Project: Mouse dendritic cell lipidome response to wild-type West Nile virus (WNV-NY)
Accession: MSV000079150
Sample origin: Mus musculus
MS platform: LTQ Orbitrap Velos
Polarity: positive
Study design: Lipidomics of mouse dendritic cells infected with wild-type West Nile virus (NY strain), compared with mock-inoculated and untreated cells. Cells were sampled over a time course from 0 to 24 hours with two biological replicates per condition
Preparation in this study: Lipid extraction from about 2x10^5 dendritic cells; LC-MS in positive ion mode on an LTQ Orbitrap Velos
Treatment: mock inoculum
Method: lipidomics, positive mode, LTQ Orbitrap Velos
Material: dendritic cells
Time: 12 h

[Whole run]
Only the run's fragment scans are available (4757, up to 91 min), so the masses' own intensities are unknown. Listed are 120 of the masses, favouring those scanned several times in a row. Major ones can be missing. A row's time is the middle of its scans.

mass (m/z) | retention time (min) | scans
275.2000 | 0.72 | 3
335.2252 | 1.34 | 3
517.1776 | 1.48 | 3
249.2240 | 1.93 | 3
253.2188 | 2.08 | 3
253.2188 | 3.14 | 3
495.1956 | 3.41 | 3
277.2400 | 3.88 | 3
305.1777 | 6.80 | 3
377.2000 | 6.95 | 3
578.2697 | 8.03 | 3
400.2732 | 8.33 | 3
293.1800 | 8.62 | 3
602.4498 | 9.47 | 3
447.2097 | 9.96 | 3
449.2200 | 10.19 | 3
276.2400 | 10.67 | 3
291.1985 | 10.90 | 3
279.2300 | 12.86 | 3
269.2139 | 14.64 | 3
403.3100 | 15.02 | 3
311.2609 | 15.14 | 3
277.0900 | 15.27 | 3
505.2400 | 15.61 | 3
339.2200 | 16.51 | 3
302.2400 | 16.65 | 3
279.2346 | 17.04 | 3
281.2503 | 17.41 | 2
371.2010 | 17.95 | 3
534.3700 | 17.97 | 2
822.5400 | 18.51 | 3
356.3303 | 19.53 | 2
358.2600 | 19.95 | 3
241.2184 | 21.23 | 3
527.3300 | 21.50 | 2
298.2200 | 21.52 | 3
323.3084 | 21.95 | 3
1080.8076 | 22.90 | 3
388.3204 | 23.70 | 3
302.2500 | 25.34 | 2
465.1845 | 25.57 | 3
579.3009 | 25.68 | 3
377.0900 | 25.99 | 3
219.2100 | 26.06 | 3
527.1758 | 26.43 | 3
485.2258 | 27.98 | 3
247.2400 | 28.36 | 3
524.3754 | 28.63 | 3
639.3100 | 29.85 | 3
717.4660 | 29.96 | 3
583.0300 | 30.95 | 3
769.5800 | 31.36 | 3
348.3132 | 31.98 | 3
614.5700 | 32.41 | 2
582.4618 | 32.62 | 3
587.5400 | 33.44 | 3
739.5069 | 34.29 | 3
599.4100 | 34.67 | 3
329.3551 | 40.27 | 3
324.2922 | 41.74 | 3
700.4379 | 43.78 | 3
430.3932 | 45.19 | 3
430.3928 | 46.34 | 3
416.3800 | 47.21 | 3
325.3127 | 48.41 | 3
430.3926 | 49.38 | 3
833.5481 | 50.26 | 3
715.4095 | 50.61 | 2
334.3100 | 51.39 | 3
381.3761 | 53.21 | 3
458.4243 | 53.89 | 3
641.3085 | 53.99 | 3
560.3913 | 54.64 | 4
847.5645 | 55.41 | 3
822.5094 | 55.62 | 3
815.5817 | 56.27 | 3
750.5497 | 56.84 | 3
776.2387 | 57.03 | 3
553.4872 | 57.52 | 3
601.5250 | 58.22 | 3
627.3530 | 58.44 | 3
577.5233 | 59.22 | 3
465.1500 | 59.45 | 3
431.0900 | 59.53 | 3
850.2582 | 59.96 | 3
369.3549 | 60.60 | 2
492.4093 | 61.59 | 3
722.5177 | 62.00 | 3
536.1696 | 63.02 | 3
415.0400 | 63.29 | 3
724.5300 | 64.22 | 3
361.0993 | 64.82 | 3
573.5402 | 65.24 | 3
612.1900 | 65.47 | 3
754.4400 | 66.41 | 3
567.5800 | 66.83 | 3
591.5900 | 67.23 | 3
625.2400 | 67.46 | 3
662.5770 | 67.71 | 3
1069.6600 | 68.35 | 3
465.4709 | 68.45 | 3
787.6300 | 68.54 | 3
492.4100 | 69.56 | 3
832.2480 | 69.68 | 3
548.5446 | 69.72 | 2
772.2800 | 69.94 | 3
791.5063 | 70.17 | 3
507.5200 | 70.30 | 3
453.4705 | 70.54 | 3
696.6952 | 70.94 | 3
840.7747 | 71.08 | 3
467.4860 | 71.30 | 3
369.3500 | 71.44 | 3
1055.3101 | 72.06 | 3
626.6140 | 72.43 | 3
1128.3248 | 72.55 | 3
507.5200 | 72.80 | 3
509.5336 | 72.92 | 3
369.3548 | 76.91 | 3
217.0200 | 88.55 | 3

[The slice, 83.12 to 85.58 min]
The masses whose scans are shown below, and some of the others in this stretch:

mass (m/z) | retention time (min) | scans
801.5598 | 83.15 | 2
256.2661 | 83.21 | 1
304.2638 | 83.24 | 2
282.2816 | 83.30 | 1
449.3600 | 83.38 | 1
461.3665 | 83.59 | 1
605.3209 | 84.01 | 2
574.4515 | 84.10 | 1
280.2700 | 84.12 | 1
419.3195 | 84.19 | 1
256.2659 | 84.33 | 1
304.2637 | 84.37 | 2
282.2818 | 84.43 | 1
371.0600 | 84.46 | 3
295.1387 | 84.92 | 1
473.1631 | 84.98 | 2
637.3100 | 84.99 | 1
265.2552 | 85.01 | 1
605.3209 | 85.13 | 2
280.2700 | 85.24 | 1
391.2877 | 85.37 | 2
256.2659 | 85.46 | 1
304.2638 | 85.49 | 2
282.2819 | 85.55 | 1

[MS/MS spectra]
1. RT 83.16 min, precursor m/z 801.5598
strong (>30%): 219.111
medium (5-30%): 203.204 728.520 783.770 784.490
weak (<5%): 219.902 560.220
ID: Likely Irganox 3114, CC(C)(C)c1cc(Cn2c(=O)n(Cc3cc(C(C)(C)C)c(O)c(C(C)(C)C)c3)c(=O)n(Cc3cc(C(C)(C)C)c(O)c(C(C)(C)C)c3)c2=O)cc(C(C)(C)C)c1O (C48H69N3O6, [M+NH4]+). A better scan would help confirm this. Confidence 0.71.
Ranked candidates for C48H69N3O6 [M+NH4]+: Irganox 3114, CC(C)(C)c1cc(Cn2c(=O)n(Cc3cc(C(C)(C)C)c(O)c(C(C)(C)C)c3)c(=O)n(Cc3cc(C(C)(C)C)c(O)c(C(C)(C)C)c3)c2=O)cc(C(C)(C)C)c1O 71%; something else 29%
Assigned peaks: 728.520 C46H68N2O5+•; 219.111 C7H15N4O4+

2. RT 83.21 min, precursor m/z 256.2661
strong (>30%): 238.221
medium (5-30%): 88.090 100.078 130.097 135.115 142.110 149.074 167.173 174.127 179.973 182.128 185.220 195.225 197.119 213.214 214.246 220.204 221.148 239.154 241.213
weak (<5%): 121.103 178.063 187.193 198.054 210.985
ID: Best ion formula, uncertain: C16H34NO+. A better scan would help confirm this. Much of the strong signal is not assigned to this ion.

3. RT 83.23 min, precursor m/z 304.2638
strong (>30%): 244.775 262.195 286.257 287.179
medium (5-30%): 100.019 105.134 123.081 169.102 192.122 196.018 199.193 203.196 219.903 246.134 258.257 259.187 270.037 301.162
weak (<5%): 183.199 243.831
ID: Composition C18H35NNaO+; not identified further. Another ion of the same compound would help confirm this.

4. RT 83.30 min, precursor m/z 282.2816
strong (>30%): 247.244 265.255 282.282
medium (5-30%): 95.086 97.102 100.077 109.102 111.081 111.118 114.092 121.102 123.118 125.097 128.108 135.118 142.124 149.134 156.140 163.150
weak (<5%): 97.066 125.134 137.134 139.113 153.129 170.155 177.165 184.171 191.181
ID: A weak lead: FA 18:1 amide, C18H35NO, [M+H]+. Confidence 0.53.
Assigned peaks: 282.282 C18H36NO+ precursor; 265.255 C18H33O+ (loss of NH3); 247.244 C18H31+ (loss of H2O + NH3); 184.171 C11H22NO+ (loss of C7H14); 170.155 C10H20NO+; 156.140 C9H18NO+; 153.129 C10H17O+; 149.134 C11H17+; 142.124 C8H16NO+; 139.113 C9H15O+; 137.134 C10H17+; 135.118 C10H15+; 128.108 C7H14NO+; 125.134 C9H17+; 125.097 C8H13O+; 123.118 C9H15+; 121.102 C9H13+; 114.092 C6H12NO+; 111.118 C8H15+; 111.081 C7H11O+; 109.102 C8H13+; 100.077 C5H10NO+; 97.102 C7H13+; 97.066 C6H9O+; 95.086 C7H11+

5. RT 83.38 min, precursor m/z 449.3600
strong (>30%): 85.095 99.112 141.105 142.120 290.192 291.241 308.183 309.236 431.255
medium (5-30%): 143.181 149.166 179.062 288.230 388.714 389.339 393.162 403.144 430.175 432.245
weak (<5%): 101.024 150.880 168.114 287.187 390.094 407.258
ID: Losses from the precursor: C2H4O2 to 389.339. Low-mass fragments fit 143.181 C10H23+.

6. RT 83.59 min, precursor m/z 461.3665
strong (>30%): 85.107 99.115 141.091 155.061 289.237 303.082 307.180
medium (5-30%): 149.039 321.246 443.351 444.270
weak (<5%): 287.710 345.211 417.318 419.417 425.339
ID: Best ion formula, uncertain: C29H49O4+.

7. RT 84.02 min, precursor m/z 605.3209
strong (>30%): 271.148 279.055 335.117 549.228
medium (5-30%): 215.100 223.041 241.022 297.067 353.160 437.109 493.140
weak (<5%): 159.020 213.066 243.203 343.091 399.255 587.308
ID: Composition C33H51O6P2+; not identified further. A better scan would help confirm this.

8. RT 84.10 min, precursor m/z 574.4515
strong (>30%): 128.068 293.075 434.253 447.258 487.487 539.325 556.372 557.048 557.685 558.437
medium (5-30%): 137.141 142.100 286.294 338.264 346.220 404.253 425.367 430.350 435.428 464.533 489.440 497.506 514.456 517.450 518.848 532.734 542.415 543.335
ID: Best ion formula, uncertain: C35H60NO5+. Much of the strong signal is not assigned to this ion.

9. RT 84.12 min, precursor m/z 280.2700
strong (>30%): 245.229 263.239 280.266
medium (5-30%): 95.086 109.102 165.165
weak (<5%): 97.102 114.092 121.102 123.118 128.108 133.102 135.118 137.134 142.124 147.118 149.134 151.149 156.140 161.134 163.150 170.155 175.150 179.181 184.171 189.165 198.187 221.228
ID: Unknown.

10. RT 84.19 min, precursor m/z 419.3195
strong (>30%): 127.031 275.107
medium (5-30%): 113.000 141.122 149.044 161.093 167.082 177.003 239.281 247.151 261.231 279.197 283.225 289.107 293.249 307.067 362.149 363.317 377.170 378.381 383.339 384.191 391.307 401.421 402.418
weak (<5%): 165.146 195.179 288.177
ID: Best ion formula, uncertain: C26H43O4+. Much of the strong signal is not assigned to this ion.

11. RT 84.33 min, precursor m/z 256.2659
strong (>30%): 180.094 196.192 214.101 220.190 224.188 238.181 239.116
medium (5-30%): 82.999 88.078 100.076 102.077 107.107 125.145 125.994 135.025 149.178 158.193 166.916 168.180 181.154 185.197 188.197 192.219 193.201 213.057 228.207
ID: Best ion formula, uncertain: C16H34NO+. Much of the strong signal is not assigned to this ion.

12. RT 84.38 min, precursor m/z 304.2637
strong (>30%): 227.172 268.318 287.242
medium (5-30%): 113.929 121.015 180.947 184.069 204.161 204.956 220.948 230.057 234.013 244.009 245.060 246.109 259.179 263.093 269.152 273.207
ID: Composition C18H35NNaO+; not identified further. Another ion of the same compound would help confirm this. Much of the strong signal is not assigned to this ion.

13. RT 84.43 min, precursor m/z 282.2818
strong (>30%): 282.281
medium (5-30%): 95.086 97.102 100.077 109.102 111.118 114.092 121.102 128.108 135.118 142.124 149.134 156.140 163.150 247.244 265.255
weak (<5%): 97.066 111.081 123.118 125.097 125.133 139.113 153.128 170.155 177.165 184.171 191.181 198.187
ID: A weak lead: FA 18:1 amide, C18H35NO, [M+H]+. Confidence 0.50.
Assigned peaks: 282.281 C18H36NO+ precursor; 265.255 C18H33O+ (loss of NH3); 247.244 C18H31+ (loss of H2O + NH3); 198.187 C12H24NO+ (loss of C6H12); 184.171 C11H22NO+ (loss of C7H14); 170.155 C10H20NO+; 156.140 C9H18NO+; 153.128 C10H17O+; 149.134 C11H17+; 142.124 C8H16NO+; 139.113 C9H15O+; 135.118 C10H15+; 128.108 C7H14NO+; 125.133 C9H17+; 125.097 C8H13O+; 123.118 C9H15+; 121.102 C9H13+; 114.092 C6H12NO+; 111.118 C8H15+; 111.081 C7H11O+; 109.102 C8H13+; 100.077 C5H10NO+; 97.102 C7H13+; 97.066 C6H9O+; 95.086 C7H11+

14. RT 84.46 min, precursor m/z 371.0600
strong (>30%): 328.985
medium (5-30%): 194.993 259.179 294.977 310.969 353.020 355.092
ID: Reads as inorganic or metal-containing ion. A better scan would help confirm this. Confidence 0.75.

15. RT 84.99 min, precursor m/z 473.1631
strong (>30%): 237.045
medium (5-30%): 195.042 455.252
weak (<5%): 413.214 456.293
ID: Best ion formula, uncertain: C23H26ClN4O5+. Confidence 0.70.
Assigned peaks: 237.045 C11H10ClN2O2+; 195.042 C8H7N2O4+

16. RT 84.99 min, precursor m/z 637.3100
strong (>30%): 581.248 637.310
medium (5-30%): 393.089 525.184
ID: Losses from the precursor: C4H8 to 581.248. Candidate ion formulas, none certain: C33H49O10S+, score 0.57. If right, neutral C33H48O10S, [M+H]+. Under C33H49O10S+: fragments: 581.248 C29H41O10S+, 525.184 C25H33O10S+, 393.089 C15H21O10S+.

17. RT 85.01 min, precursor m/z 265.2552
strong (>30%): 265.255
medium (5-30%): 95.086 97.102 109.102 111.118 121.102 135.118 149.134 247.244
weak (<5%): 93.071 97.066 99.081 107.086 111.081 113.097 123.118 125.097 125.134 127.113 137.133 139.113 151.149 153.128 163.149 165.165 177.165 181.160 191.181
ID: Composition C18H33O+; not identified further. Confidence 1.00.
Assigned peaks: 265.255 C18H33O+ precursor; 247.244 C18H31+ (loss of H2O); 191.181 C14H23+ (loss of C4H10O); 181.160 C12H21O+ (loss of C6H12); 177.165 C13H21+ (loss of C5H12O); 165.165 C12H21+; 163.149 C12H19+; 153.128 C10H17O+; 151.149 C11H19+; 149.134 C11H17+; 139.113 C9H15O+; 137.133 C10H17+; 135.118 C10H15+; 127.113 C8H15O+; 125.134 C9H17+; 125.097 C8H13O+; 123.118 C9H15+; 121.102 C9H13+; 113.097 C7H13O+; 111.118 C8H15+; 111.081 C7H11O+; 109.102 C8H13+; 107.086 C8H11+; 99.081 C6H11O+; 97.102 C7H13+; 97.066 C6H9O+; 95.086 C7H11+; 93.071 C7H9+

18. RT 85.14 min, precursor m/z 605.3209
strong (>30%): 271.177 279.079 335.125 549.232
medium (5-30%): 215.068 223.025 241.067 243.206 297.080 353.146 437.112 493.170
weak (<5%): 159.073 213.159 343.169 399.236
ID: Composition C33H51O6P2+; not identified further. A better scan would help confirm this.

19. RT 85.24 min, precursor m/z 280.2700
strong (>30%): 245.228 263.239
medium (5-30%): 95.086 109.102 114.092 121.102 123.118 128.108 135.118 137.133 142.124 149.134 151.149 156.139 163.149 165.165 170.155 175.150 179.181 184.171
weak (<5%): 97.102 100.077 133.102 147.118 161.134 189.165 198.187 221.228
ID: No confident match or formula.

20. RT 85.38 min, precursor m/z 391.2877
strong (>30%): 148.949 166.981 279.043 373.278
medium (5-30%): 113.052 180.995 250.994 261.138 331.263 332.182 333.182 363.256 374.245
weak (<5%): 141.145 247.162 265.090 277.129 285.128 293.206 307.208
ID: Best ion formula, uncertain: C24H39O4+. Much of the strong signal is not assigned to this ion.

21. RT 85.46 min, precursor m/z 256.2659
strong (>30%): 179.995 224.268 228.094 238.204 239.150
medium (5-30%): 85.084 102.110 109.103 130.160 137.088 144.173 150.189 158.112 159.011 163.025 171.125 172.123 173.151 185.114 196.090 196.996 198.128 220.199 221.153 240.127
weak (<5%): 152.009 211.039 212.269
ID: Low-mass fragments fit 130.160 C8H20N+.

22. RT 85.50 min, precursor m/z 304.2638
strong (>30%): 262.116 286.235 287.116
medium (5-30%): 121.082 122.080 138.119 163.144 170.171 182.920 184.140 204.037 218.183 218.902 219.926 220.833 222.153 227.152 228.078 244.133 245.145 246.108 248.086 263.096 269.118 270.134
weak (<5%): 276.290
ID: Composition C18H35NNaO+; not identified further. Another ion of the same compound would help confirm this.

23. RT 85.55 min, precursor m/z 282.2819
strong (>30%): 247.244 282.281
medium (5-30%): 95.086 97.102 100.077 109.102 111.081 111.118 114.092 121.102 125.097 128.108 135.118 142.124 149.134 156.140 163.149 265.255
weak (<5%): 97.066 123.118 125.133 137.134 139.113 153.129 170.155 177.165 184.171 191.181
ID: A weak lead: FA 18:1 amide, C18H35NO, [M+H]+. Confidence 0.53.
Assigned peaks: 282.281 C18H36NO+ precursor; 265.255 C18H33O+ (loss of NH3); 247.244 C18H31+ (loss of H2O + NH3); 184.171 C11H22NO+ (loss of C7H14); 170.155 C10H20NO+; 156.140 C9H18NO+; 153.129 C10H17O+; 149.134 C11H17+; 142.124 C8H16NO+; 139.113 C9H15O+; 137.134 C10H17+; 135.118 C10H15+; 128.108 C7H14NO+; 125.133 C9H17+; 125.097 C8H13O+; 123.118 C9H15+; 121.102 C9H13+; 114.092 C6H12NO+; 111.118 C8H15+; 111.081 C7H11O+; 109.102 C8H13+; 100.077 C5H10NO+; 97.102 C7H13+; 97.066 C6H9O+; 95.086 C7H11+

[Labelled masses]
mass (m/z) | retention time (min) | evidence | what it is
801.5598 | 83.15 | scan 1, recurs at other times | likely Irganox 3114, C48H69N3O6 [M+NH4]+, usually a lab contaminant (perhaps background, or a peak's tail)
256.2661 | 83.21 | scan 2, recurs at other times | tentatively C16H34NO+ (the spectrum may be mixed) (perhaps background, or a peak's tail)
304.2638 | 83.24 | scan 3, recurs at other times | probably C18H35NNaO+ (perhaps background, or a peak's tail)
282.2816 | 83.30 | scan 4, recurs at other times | tentatively FA 18:1 amide, C18H35NO [M+H]+, usually a lab contaminant (perhaps background, or a peak's tail)
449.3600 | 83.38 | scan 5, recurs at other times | unassigned (perhaps background, or a peak's tail)
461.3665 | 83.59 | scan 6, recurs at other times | tentatively C29H49O4+ (perhaps background, or a peak's tail)
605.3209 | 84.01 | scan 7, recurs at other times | probably C33H51O6P2+ (perhaps background, or a peak's tail)
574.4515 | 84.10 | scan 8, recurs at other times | tentatively C35H60NO5+ (the spectrum may be mixed) (perhaps background, or a peak's tail)
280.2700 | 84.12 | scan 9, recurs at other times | unassigned (perhaps background, or a peak's tail)
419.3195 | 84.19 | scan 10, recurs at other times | tentatively C26H43O4+ (the spectrum may be mixed) (perhaps background, or a peak's tail)
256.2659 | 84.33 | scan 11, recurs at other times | tentatively C16H34NO+ (the spectrum may be mixed) (perhaps background, or a peak's tail)
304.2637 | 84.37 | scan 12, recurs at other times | probably C18H35NNaO+ (the spectrum may be mixed) (perhaps background, or a peak's tail)
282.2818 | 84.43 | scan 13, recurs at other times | tentatively FA 18:1 amide, C18H35NO [M+H]+, usually a lab contaminant (perhaps background, or a peak's tail)
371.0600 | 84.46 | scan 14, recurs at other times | probably an inorganic or metal-containing ion (perhaps background, or a peak's tail)
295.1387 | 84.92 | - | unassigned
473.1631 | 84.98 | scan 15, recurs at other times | tentatively C23H26ClN4O5+ (perhaps background, or a peak's tail)
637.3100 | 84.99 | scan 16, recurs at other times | unassigned (perhaps background, or a peak's tail)
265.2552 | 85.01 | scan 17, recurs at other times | C18H33O+ (perhaps background, or a peak's tail)
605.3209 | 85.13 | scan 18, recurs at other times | probably C33H51O6P2+ (perhaps background, or a peak's tail)
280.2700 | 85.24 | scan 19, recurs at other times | unassigned (perhaps background, or a peak's tail)
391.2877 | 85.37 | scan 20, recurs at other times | tentatively C24H39O4+ (the spectrum may be mixed) (perhaps background, or a peak's tail)
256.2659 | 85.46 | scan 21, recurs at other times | unassigned (perhaps background, or a peak's tail)
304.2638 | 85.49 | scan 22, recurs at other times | probably C18H35NNaO+ (perhaps background, or a peak's tail)
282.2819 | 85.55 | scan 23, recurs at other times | tentatively FA 18:1 amide, C18H35NO [M+H]+, usually a lab contaminant (perhaps background, or a peak's tail)